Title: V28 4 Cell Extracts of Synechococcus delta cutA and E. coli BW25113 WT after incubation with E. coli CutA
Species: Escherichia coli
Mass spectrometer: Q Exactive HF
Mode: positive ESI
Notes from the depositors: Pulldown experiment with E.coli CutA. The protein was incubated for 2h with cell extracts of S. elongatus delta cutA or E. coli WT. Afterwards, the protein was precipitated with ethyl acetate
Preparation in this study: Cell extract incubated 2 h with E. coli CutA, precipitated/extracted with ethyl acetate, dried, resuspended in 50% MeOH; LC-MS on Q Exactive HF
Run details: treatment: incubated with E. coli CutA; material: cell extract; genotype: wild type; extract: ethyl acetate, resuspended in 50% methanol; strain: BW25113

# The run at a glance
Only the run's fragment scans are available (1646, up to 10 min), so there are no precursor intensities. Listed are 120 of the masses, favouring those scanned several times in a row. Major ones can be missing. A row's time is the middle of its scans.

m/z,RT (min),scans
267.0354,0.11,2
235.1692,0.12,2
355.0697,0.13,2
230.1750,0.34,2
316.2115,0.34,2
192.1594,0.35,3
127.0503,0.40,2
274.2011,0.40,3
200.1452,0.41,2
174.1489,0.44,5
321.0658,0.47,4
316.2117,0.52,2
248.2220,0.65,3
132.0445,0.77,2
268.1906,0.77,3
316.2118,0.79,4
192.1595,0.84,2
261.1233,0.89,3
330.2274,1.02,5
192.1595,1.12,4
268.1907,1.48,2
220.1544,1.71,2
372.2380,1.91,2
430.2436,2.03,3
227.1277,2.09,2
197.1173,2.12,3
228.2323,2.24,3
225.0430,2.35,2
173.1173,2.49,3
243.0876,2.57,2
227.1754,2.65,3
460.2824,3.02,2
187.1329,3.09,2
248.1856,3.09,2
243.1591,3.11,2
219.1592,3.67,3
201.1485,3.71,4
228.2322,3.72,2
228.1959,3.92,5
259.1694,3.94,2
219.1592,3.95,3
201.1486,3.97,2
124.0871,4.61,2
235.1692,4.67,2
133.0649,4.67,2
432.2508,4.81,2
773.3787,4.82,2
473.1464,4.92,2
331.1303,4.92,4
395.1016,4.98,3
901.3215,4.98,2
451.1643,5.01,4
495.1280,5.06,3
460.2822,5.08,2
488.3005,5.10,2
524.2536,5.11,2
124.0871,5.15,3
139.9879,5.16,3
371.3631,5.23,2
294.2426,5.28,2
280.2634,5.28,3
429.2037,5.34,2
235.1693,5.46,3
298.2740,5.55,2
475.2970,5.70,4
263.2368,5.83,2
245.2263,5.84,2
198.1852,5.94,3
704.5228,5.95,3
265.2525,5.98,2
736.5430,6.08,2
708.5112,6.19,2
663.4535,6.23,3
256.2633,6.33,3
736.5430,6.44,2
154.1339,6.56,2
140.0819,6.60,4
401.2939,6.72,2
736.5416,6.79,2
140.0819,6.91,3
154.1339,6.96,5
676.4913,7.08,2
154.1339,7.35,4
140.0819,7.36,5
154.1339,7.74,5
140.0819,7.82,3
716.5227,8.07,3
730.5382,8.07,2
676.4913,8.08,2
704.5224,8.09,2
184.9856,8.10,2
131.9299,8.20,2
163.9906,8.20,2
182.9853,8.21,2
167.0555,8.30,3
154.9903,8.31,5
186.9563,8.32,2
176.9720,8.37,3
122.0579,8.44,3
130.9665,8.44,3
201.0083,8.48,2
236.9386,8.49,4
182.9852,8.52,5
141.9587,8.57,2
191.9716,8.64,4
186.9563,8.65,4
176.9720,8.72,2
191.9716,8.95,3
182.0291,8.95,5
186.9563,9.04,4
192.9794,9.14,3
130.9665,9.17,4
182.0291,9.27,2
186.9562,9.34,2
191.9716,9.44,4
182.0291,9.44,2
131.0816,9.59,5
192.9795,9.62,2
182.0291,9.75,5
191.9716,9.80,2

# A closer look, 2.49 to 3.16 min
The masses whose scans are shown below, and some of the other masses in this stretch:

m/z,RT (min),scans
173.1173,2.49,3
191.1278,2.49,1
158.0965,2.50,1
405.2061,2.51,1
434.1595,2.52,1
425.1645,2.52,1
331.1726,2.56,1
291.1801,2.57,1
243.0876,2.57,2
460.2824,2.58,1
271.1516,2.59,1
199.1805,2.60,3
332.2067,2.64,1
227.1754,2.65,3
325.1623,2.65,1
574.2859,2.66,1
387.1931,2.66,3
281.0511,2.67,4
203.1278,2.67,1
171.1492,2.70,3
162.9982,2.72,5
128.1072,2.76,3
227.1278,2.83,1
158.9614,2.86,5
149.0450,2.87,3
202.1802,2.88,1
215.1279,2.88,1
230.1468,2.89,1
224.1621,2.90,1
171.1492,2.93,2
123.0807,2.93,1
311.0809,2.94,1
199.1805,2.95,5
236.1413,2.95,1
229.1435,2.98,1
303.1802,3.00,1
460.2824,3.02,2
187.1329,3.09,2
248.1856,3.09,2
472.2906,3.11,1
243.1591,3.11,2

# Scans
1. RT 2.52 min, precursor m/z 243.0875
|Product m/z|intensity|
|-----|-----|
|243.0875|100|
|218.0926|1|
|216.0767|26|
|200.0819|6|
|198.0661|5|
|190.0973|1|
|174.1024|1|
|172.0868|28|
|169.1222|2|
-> Best structure, with high confidence: lumichrome, Cc1cc2nc3[nH]c(=O)[nH]c(=O)c3nc2cc1C (C12H10N4O2, [M+H]+). Estimated probability 0.95. Class: Pteridines and derivatives.
Candidates for C12H10N4O2 [M+H]+, with the chance of each:
lumichrome, Cc1cc2nc3[nH]c(=O)[nH]c(=O)c3nc2cc1C (95%)
not listed (5%)
Peak assignments:
m/z 172.0868 C10H10N3+ (C2HNO2 lost)
m/z 198.0661 C11H8N3O+ (CH3NO lost)
m/z 200.0819 C11H10N3O+ (HNCO lost)
m/z 216.0767 C11H10N3O2+ (HCN lost)
m/z 243.0875 C12H11N4O2+ (precursor)

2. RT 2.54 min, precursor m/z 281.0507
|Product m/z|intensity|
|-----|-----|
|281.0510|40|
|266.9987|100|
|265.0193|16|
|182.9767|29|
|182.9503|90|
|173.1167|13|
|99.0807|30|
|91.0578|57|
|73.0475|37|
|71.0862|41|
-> Likely siloxane background ion. This scan alone may not settle the call. Estimated probability 0.93.

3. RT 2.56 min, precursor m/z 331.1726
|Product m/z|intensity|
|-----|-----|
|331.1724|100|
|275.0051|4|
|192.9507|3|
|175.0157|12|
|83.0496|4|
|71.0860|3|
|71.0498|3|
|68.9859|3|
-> Small ions: 83.0496 C5H7O+, 71.0860 C5H11+.

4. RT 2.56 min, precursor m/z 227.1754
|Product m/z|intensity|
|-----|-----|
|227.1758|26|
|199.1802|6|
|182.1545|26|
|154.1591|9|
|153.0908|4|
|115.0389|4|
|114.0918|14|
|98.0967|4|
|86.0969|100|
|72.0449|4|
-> The ion is C12H23N2O2+. Estimated probability 1.00. Class: Carboxylic acids and derivatives.
Peak assignments:
m/z 86.0969 C5H12N+ (C7H11NO2 lost)
m/z 114.0918 C6H12NO+ (C6H11NO lost)
m/z 154.1591 C10H20N+ (C2H3NO2 lost)
m/z 182.1545 C11H20NO+ (CH3NO lost)
m/z 199.1802 C11H23N2O+ (CO lost)
m/z 227.1758 C12H23N2O2+ (precursor)

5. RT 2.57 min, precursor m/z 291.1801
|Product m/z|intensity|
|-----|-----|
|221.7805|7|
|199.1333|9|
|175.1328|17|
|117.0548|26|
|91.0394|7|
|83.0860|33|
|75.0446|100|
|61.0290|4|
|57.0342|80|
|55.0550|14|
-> Likely formula C14H26O6 ([M+H]+, ion C14H27O6+). Estimated probability 0.80.
Peak assignments:
m/z 55.0550 C4H7+
m/z 57.0342 C3H5O+
m/z 61.0290 C2H5O2+
m/z 75.0446 C3H7O2+
m/z 83.0860 C6H11+
m/z 91.0394 C3H7O3+
m/z 117.0548 C5H9O3+ (C9H18O3 lost)
m/z 175.1328 C9H19O3+ (C5H8O3 lost)
m/z 199.1333 C11H19O3+ (C3H8O3 lost)

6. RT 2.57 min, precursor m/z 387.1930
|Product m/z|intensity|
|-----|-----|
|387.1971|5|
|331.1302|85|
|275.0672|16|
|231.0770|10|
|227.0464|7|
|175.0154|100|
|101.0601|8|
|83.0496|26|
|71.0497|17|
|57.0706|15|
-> Tentative composition C21H27N2O5+. Estimated probability 0.75.
Peak assignments:
m/z 57.0706 C4H9+
m/z 71.0497 C4H7O+
m/z 83.0496 C5H7O+
m/z 101.0601 C5H9O2+
m/z 227.0464 C12H7N2O3+ (C9H20O2 lost)
m/z 231.0770 C12H11N2O3+ (C9H16O2 lost)
m/z 275.0672 C13H11N2O5+ (C8H16 lost)
m/z 331.1302 C17H19N2O5+ (C4H8 lost)
m/z 387.1971 C21H27N2O5+ (precursor)

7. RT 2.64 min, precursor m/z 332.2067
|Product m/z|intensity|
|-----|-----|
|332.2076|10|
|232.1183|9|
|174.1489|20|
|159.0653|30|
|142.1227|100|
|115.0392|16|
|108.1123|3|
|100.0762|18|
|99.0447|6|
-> Tentative composition C16H30NO6+. Estimated probability 0.83.
Peak assignments:
m/z 99.0447 C5H7O2+
m/z 100.0762 C5H10NO+
m/z 115.0392 C5H7O3+
m/z 142.1227 C8H16NO+ (C8H14O5 lost)
m/z 159.0653 C7H11O4+ (C9H19NO2 lost)
m/z 174.1489 C9H20NO2+ (C7H10O4 lost)
m/z 232.1183 C10H18NO5+ (C6H12O lost)
m/z 332.2076 C16H30NO6+ (precursor)

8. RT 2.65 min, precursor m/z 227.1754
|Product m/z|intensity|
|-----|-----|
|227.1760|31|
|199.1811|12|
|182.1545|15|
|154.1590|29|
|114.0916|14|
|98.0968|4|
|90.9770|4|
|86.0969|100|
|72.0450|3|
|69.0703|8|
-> The ion is C12H23N2O2+. Estimated probability 1.00. Class: Carboxylic acids and derivatives.
Peak assignments:
m/z 69.0703 C5H9+ (C7H14N2O2 lost)
m/z 86.0969 C5H12N+ (C7H11NO2 lost)
m/z 98.0968 C6H12N+ (C6H11NO2 lost)
m/z 114.0916 C6H12NO+ (C6H11NO lost)
m/z 154.1590 C10H20N+ (C2H3NO2 lost)
m/z 182.1545 C11H20NO+ (CH3NO lost)
m/z 199.1811 C11H23N2O+ (CO lost)
m/z 227.1760 C12H23N2O2+ (precursor)

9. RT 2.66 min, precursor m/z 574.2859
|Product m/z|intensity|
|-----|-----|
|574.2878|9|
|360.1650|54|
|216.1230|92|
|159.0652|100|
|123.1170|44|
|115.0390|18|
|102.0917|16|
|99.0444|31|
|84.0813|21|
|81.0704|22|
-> Tentative composition C27H44NO12+. Estimated probability 0.78.
Peak assignments:
m/z 81.0704 C6H9+
m/z 84.0813 C5H10N+
m/z 99.0444 C5H7O2+
m/z 102.0917 C5H12NO+
m/z 115.0390 C5H7O3+
m/z 123.1170 C9H15+
m/z 159.0652 C7H11O4+
m/z 216.1230 C10H18NO4+
m/z 574.2878 C27H44NO12+ (precursor)

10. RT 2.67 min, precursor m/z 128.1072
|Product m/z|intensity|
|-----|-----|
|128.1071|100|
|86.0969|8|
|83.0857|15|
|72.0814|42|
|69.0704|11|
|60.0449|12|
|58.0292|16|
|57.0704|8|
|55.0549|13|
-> The ion is C7H14NO+. Estimated probability 0.97.
Peak assignments:
m/z 55.0549 C4H7+ (C3H7NO lost)
m/z 57.0704 C4H9+ (C3H5NO lost)
m/z 58.0292 C2H4NO+ (C5H10 lost)
m/z 60.0449 C2H6NO+ (C5H8 lost)
m/z 69.0704 C5H9+ (C2H5NO lost)
m/z 72.0814 C4H10N+ (C3H4O lost)
m/z 83.0857 C6H11+ (CH3NO lost)
m/z 86.0969 C5H12N+ (C2H2O lost)
m/z 128.1071 C7H14NO+ (precursor)

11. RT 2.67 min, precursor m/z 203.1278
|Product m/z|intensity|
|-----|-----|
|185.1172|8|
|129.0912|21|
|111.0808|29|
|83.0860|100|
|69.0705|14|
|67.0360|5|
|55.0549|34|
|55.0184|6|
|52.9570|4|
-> The ion is C10H19O4+. Estimated probability 1.00.
Candidates, with the chance of each:
O=C(CCCCCCO)OCC(O)CO as [M+H-H2O]+ (in silico) (11%)
2,3-dihydroxypropyl hept-4-enoate, CCC=CCCC(=O)OCC(O)CO as [M+H]+ (4%)
not listed (85%)
Peak assignments:
m/z 55.0184 C3H3O+ (C7H16O3 lost)
m/z 55.0549 C4H7+ (C6H12O4 lost)
m/z 69.0705 C5H9+ (C5H10O4 lost)
m/z 83.0860 C6H11+ (C4H8O4 lost)
m/z 111.0808 C7H11O+ (C3H8O3 lost)
m/z 129.0912 C7H13O2+ (C3H6O2 lost)
m/z 185.1172 C10H17O3+ (H2O lost)

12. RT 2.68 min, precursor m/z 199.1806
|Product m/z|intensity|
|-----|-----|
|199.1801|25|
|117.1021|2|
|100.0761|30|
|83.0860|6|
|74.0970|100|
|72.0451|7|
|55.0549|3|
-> The ion is C11H23N2O+. Estimated probability 1.00. Class: Organic carbonic acids and derivatives. May be an in-source fragment.
Peak assignments:
m/z 72.0451 C3H6NO+ (C8H17N lost)
m/z 74.0970 C4H12N+ (C7H11NO lost)
m/z 83.0860 C6H11+ (C5H12N2O lost)
m/z 100.0761 C5H10NO+ (C6H13N lost)
m/z 199.1801 C11H23N2O+ (precursor)

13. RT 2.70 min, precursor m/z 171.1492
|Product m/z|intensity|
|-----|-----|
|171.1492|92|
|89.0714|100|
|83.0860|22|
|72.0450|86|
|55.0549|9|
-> Likely formula C9H18N2O ([M+H]+, ion C9H19N2O+). Estimated probability 0.91.
Candidates for C9H18N2O [M+H]+, with the chance of each:
3-Cyclohexyl-1,1-dimethylurea, CN(C)C(=O)NC1CCCCC1 (28%)
not listed (72%)
Peak assignments:
m/z 55.0549 C4H7+ (C5H12N2O lost)
m/z 72.0450 C3H6NO+ (C6H13N lost)
m/z 83.0860 C6H11+ (C3H8N2O lost)
m/z 89.0714 C3H9N2O+ (C6H10 lost)
m/z 171.1492 C9H19N2O+ (precursor)

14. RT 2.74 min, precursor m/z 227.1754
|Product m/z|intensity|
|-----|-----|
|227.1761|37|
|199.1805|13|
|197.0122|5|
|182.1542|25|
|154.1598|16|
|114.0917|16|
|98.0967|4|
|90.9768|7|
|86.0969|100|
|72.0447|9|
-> The ion is C12H23N2O2+. Estimated probability 1.00. Class: Carboxylic acids and derivatives.
Peak assignments:
m/z 72.0447 C3H6NO+ (C9H17NO lost)
m/z 86.0969 C5H12N+ (C7H11NO2 lost)
m/z 98.0967 C6H12N+ (C6H11NO2 lost)
m/z 114.0917 C6H12NO+ (C6H11NO lost)
m/z 154.1598 C10H20N+ (C2H3NO2 lost)
m/z 182.1542 C11H20NO+ (CH3NO lost)
m/z 199.1805 C11H23N2O+ (CO lost)
m/z 227.1761 C12H23N2O2+ (precursor)

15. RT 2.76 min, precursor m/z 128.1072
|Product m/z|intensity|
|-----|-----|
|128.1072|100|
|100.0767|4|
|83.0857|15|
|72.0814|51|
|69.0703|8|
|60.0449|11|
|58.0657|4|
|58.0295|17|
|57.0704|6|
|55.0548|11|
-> The ion is C7H14NO+. Estimated probability 0.97.
Peak assignments:
m/z 55.0548 C4H7+ (C3H7NO lost)
m/z 57.0704 C4H9+ (C3H5NO lost)
m/z 58.0295 C2H4NO+ (C5H10 lost)
m/z 58.0657 C3H8N+ (C4H6O lost)
m/z 60.0449 C2H6NO+ (C5H8 lost)
m/z 69.0703 C5H9+ (C2H5NO lost)
m/z 72.0814 C4H10N+ (C3H4O lost)
m/z 83.0857 C6H11+ (CH3NO lost)
m/z 100.0767 C5H10NO+ (C2H4 lost)
m/z 128.1072 C7H14NO+ (precursor)

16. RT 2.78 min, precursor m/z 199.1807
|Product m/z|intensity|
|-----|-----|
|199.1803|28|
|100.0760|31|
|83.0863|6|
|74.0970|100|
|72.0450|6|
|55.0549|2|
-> The ion is C11H23N2O+. Estimated probability 1.00. Class: Organic carbonic acids and derivatives. May be an in-source fragment.
Peak assignments:
m/z 72.0450 C3H6NO+ (C8H17N lost)
m/z 74.0970 C4H12N+ (C7H11NO lost)
m/z 83.0863 C6H11+ (C5H12N2O lost)
m/z 100.0760 C5H10NO+ (C6H13N lost)
m/z 199.1803 C11H23N2O+ (precursor)

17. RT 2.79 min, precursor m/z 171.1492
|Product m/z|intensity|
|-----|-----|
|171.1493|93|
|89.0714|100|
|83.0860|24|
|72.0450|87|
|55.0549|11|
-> Likely formula C9H18N2O ([M+H]+, ion C9H19N2O+). Estimated probability 0.90.
Candidates for C9H18N2O [M+H]+, with the chance of each:
3-Cyclohexyl-1,1-dimethylurea, CN(C)C(=O)NC1CCCCC1 (28%)
not listed (72%)
Peak assignments:
m/z 55.0549 C4H7+ (C5H12N2O lost)
m/z 72.0450 C3H6NO+ (C6H13N lost)
m/z 83.0860 C6H11+ (C3H8N2O lost)
m/z 89.0714 C3H9N2O+ (C6H10 lost)
m/z 171.1493 C9H19N2O+ (precursor)

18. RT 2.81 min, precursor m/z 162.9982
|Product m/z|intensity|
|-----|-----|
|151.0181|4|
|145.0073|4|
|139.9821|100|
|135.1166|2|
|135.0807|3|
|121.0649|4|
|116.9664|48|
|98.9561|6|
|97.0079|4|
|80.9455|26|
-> Likely inorganic or metal-containing ion. Estimated probability 0.80.

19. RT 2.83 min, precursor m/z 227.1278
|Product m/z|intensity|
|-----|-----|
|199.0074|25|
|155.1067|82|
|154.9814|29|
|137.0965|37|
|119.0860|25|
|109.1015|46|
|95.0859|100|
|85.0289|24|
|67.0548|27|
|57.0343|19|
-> Likely formula C12H18O4 ([M+H]+, ion C12H19O4+). Estimated probability 0.93.
Peak assignments:
m/z 57.0343 C3H5O+ (C9H14O3 lost)
m/z 67.0548 C5H7+ (C7H12O4 lost)
m/z 85.0289 C4H5O2+ (C8H14O2 lost)
m/z 95.0859 C7H11+ (C5H8O4 lost)
m/z 109.1015 C8H13+ (C4H6O4 lost)
m/z 119.0860 C9H11+ (C3H8O4 lost)
m/z 137.0965 C9H13O+ (C3H6O3 lost)
m/z 155.1067 C9H15O2+ (C3H4O2 lost)

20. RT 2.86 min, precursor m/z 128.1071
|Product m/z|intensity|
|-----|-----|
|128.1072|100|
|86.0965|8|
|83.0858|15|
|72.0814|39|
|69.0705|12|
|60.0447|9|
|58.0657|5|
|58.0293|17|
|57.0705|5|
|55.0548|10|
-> The ion is C7H14NO+. Estimated probability 0.97.
Peak assignments:
m/z 55.0548 C4H7+ (C3H7NO lost)
m/z 57.0705 C4H9+ (C3H5NO lost)
m/z 58.0293 C2H4NO+ (C5H10 lost)
m/z 58.0657 C3H8N+ (C4H6O lost)
m/z 60.0447 C2H6NO+ (C5H8 lost)
m/z 69.0705 C5H9+ (C2H5NO lost)
m/z 72.0814 C4H10N+ (C3H4O lost)
m/z 83.0858 C6H11+ (CH3NO lost)
m/z 86.0965 C5H12N+ (C2H2O lost)
m/z 128.1072 C7H14NO+ (precursor)

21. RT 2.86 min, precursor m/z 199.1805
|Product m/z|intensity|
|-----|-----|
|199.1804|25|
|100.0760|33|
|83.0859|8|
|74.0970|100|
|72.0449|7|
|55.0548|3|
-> Likely formula C11H22N2O ([M+H]+, ion C11H23N2O+). Estimated probability 0.96. Class: Organic carbonic acids and derivatives.
Candidates for C11H22N2O [M+H]+, with the chance of each:
3-cyclohexyl-1,1-diethylurea, CCN(CC)C(=O)NC1CCCCC1 (20%)
not listed (80%)
Peak assignments:
m/z 72.0449 C3H6NO+ (C8H17N lost)
m/z 74.0970 C4H12N+ (C7H11NO lost)
m/z 83.0859 C6H11+ (C5H12N2O lost)
m/z 100.0760 C5H10NO+ (C6H13N lost)
m/z 199.1804 C11H23N2O+ (precursor)

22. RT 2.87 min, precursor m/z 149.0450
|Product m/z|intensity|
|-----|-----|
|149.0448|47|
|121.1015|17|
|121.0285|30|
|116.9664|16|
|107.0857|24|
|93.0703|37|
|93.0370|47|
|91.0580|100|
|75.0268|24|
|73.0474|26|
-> Unknown.

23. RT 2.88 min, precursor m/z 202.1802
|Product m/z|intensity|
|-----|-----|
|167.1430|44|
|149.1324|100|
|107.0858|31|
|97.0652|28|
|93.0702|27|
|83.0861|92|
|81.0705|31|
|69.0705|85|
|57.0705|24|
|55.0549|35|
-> The ion is C11H24NO2+. Estimated probability 1.00.
Peak assignments:
m/z 55.0549 C4H7+ (C7H17NO2 lost)
m/z 57.0705 C4H9+ (C7H15NO2 lost)
m/z 69.0705 C5H9+ (C6H15NO2 lost)
m/z 81.0705 C6H9+
m/z 83.0861 C6H11+ (C5H13NO2 lost)
m/z 93.0702 C7H9+
m/z 97.0652 C6H9O+
m/z 107.0858 C8H11+
m/z 149.1324 C11H17+ (2 H2O + NH3 lost)
m/z 167.1430 C11H19O+ (H2O + NH3 lost)

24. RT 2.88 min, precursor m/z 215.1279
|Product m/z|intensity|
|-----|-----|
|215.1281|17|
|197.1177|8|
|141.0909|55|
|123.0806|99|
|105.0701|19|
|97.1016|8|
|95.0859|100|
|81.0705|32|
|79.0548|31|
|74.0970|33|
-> The ion is C11H19O4+. Estimated probability 1.00.
Peak assignments:
m/z 79.0548 C6H7+ (C5H12O4 lost)
m/z 81.0705 C6H9+ (C5H10O4 lost)
m/z 95.0859 C7H11+ (C4H8O4 lost)
m/z 97.1016 C7H13+ (C4H6O4 lost)
m/z 105.0701 C8H9+
m/z 123.0806 C8H11O+ (C3H8O3 lost)
m/z 141.0909 C8H13O2+ (C3H6O2 lost)
m/z 197.1177 C11H17O3+ (H2O lost)
m/z 215.1281 C11H19O4+ (precursor)

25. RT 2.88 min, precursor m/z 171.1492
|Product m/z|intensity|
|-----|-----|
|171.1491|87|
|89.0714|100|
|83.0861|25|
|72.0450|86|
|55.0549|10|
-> Likely formula C9H18N2O ([M+H]+, ion C9H19N2O+). Estimated probability 0.91.
Candidates for C9H18N2O [M+H]+, with the chance of each:
3-Cyclohexyl-1,1-dimethylurea, CN(C)C(=O)NC1CCCCC1 (28%)
not listed (72%)
Peak assignments:
m/z 55.0549 C4H7+ (C5H12N2O lost)
m/z 72.0450 C3H6NO+ (C6H13N lost)
m/z 83.0861 C6H11+ (C3H8N2O lost)
m/z 89.0714 C3H9N2O+ (C6H10 lost)
m/z 171.1491 C9H19N2O+ (precursor)

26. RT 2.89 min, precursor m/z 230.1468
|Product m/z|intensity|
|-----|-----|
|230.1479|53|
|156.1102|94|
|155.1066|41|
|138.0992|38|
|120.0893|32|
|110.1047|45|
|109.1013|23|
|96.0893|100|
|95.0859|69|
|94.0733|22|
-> The ion is C12H21O4+. What was isolated is the M+1 isotope of that ion.

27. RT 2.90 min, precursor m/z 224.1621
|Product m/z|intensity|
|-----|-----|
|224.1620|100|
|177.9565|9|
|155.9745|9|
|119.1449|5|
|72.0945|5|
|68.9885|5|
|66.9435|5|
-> The ion is C11H23NNaO2+. This ion alone may not settle the call.

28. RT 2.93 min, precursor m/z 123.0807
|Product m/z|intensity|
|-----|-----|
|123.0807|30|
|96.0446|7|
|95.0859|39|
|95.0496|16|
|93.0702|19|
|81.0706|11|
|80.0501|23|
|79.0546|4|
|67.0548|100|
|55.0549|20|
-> The ion is C8H11O+. Estimated probability 1.00.
Peak assignments:
m/z 55.0549 C4H7+ (C4H4O lost)
m/z 67.0548 C5H7+ (C3H4O lost)
m/z 79.0546 C6H7+ (C2H4O lost)
m/z 81.0706 C6H9+ (C2H2O lost)
m/z 93.0702 C7H9+ (CH2O lost)
m/z 95.0496 C6H7O+ (C2H4 lost)
m/z 95.0859 C7H11+ (CO lost)
m/z 123.0807 C8H11O+ (precursor)

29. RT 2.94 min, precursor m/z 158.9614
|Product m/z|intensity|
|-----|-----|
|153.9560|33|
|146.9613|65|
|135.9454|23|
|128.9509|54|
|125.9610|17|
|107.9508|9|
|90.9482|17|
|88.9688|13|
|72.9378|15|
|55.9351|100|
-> Likely salt cluster ion. Estimated probability 0.80.

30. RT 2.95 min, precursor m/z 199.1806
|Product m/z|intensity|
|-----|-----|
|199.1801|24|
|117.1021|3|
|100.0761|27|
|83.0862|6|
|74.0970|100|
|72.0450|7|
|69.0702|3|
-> Likely formula C11H22N2O ([M+H]+, ion C11H23N2O+). Estimated probability 0.96. Class: Organic carbonic acids and derivatives.
Candidates for C11H22N2O [M+H]+, with the chance of each:
3-cyclohexyl-1,1-diethylurea, CCN(CC)C(=O)NC1CCCCC1 (20%)
not listed (80%)
Peak assignments:
m/z 72.0450 C3H6NO+ (C8H17N lost)
m/z 74.0970 C4H12N+ (C7H11NO lost)
m/z 83.0862 C6H11+ (C5H12N2O lost)
m/z 100.0761 C5H10NO+ (C6H13N lost)
m/z 199.1801 C11H23N2O+ (precursor)

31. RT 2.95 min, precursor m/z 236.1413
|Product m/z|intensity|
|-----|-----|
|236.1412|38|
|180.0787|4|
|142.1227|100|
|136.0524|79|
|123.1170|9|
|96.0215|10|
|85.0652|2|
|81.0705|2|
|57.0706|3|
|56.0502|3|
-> Small ions: 142.1227 C8H16NO+, 123.1170 C9H15+.

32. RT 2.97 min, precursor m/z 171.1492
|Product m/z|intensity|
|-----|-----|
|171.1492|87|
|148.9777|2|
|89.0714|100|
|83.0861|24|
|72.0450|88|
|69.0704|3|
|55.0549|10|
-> Likely formula C9H18N2O ([M+H]+, ion C9H19N2O+). Estimated probability 0.90.
Candidates for C9H18N2O [M+H]+, with the chance of each:
3-Cyclohexyl-1,1-dimethylurea, CN(C)C(=O)NC1CCCCC1 (28%)
not listed (72%)
Peak assignments:
m/z 55.0549 C4H7+ (C5H12N2O lost)
m/z 72.0450 C3H6NO+ (C6H13N lost)
m/z 83.0861 C6H11+ (C3H8N2O lost)
m/z 89.0714 C3H9N2O+ (C6H10 lost)
m/z 171.1492 C9H19N2O+ (precursor)

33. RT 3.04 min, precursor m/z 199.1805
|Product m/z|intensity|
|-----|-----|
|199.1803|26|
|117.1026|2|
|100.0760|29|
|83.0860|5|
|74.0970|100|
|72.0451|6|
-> Likely formula C11H22N2O ([M+H]+, ion C11H23N2O+). Estimated probability 0.96. Class: Organic carbonic acids and derivatives.
Candidates for C11H22N2O [M+H]+, with the chance of each:
3-cyclohexyl-1,1-diethylurea, CCN(CC)C(=O)NC1CCCCC1 (20%)
not listed (80%)
Peak assignments:
m/z 72.0451 C3H6NO+ (C8H17N lost)
m/z 74.0970 C4H12N+ (C7H11NO lost)
m/z 83.0860 C6H11+ (C5H12N2O lost)
m/z 100.0760 C5H10NO+ (C6H13N lost)
m/z 199.1803 C11H23N2O+ (precursor)

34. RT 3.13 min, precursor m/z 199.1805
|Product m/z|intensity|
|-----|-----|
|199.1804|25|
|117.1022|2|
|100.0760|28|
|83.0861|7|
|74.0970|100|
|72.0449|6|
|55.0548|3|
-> Likely formula C11H22N2O ([M+H]+, ion C11H23N2O+). Estimated probability 0.96. Class: Organic carbonic acids and derivatives.
Candidates for C11H22N2O [M+H]+, with the chance of each:
3-cyclohexyl-1,1-diethylurea, CCN(CC)C(=O)NC1CCCCC1 (20%)
not listed (80%)
Peak assignments:
m/z 72.0449 C3H6NO+ (C8H17N lost)
m/z 74.0970 C4H12N+ (C7H11NO lost)
m/z 83.0861 C6H11+ (C5H12N2O lost)
m/z 100.0760 C5H10NO+ (C6H13N lost)
m/z 199.1804 C11H23N2O+ (precursor)

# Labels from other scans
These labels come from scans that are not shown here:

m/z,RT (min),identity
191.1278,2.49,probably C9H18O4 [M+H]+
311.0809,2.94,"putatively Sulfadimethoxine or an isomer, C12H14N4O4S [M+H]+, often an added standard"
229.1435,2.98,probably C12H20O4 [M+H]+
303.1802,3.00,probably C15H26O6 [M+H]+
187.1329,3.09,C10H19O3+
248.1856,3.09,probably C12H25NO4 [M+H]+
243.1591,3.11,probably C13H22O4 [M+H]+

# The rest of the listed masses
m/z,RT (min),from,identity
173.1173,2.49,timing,probably [M+H-H2O]+ of the molecule that gives 191.1278 (C9H18O4)
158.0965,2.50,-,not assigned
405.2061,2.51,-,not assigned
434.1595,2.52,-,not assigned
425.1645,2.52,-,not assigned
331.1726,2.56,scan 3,not assigned
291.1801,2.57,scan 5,probably C14H26O6 [M+H]+
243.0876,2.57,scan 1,"lumichrome, C12H10N4O2 [M+H]+"
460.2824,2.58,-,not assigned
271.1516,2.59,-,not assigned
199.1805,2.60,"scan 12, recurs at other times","C11H23N2O+ (perhaps background, or a peak's tail)"
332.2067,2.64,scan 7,tentatively C16H30NO6+
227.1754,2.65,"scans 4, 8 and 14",C12H23N2O2+
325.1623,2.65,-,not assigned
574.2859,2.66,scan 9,tentatively C27H44NO12+
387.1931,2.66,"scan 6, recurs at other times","tentatively C21H27N2O5+ (perhaps background, or a peak's tail)"
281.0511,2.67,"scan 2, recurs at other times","probably a siloxane background ion (perhaps background, or a peak's tail)"
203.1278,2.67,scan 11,C10H19O4+
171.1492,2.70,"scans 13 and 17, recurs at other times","probably C9H18N2O [M+H]+ (perhaps background, or a peak's tail)"
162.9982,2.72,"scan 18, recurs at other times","probably an inorganic or metal-containing ion (perhaps background, or a peak's tail)"
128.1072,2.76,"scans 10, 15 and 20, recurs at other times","C7H14NO+ (perhaps background, or a peak's tail)"
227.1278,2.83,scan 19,probably C12H18O4 [M+H]+
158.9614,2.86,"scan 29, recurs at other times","probably a salt cluster ion (perhaps background, or a peak's tail)"
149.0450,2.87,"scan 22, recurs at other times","not assigned (perhaps background, or a peak's tail)"
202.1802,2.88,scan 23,C11H24NO2+
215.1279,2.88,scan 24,C11H19O4+
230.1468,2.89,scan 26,perhaps an isotope peak of C12H21O4+
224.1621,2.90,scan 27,probably C11H23NNaO2+
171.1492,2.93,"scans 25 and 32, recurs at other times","probably C9H18N2O [M+H]+ (perhaps background, or a peak's tail)"
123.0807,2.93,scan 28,C8H11O+
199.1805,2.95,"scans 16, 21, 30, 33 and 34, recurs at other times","probably C11H22N2O [M+H]+ (perhaps background, or a peak's tail)"
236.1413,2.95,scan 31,not assigned
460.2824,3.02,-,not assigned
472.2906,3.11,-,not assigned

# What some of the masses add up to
- At 2.49 min, 2 masses probably come from one molecule, C9H18O4: 191.1278 [M+H]+ and 173.1173 [M+H-H2O]+.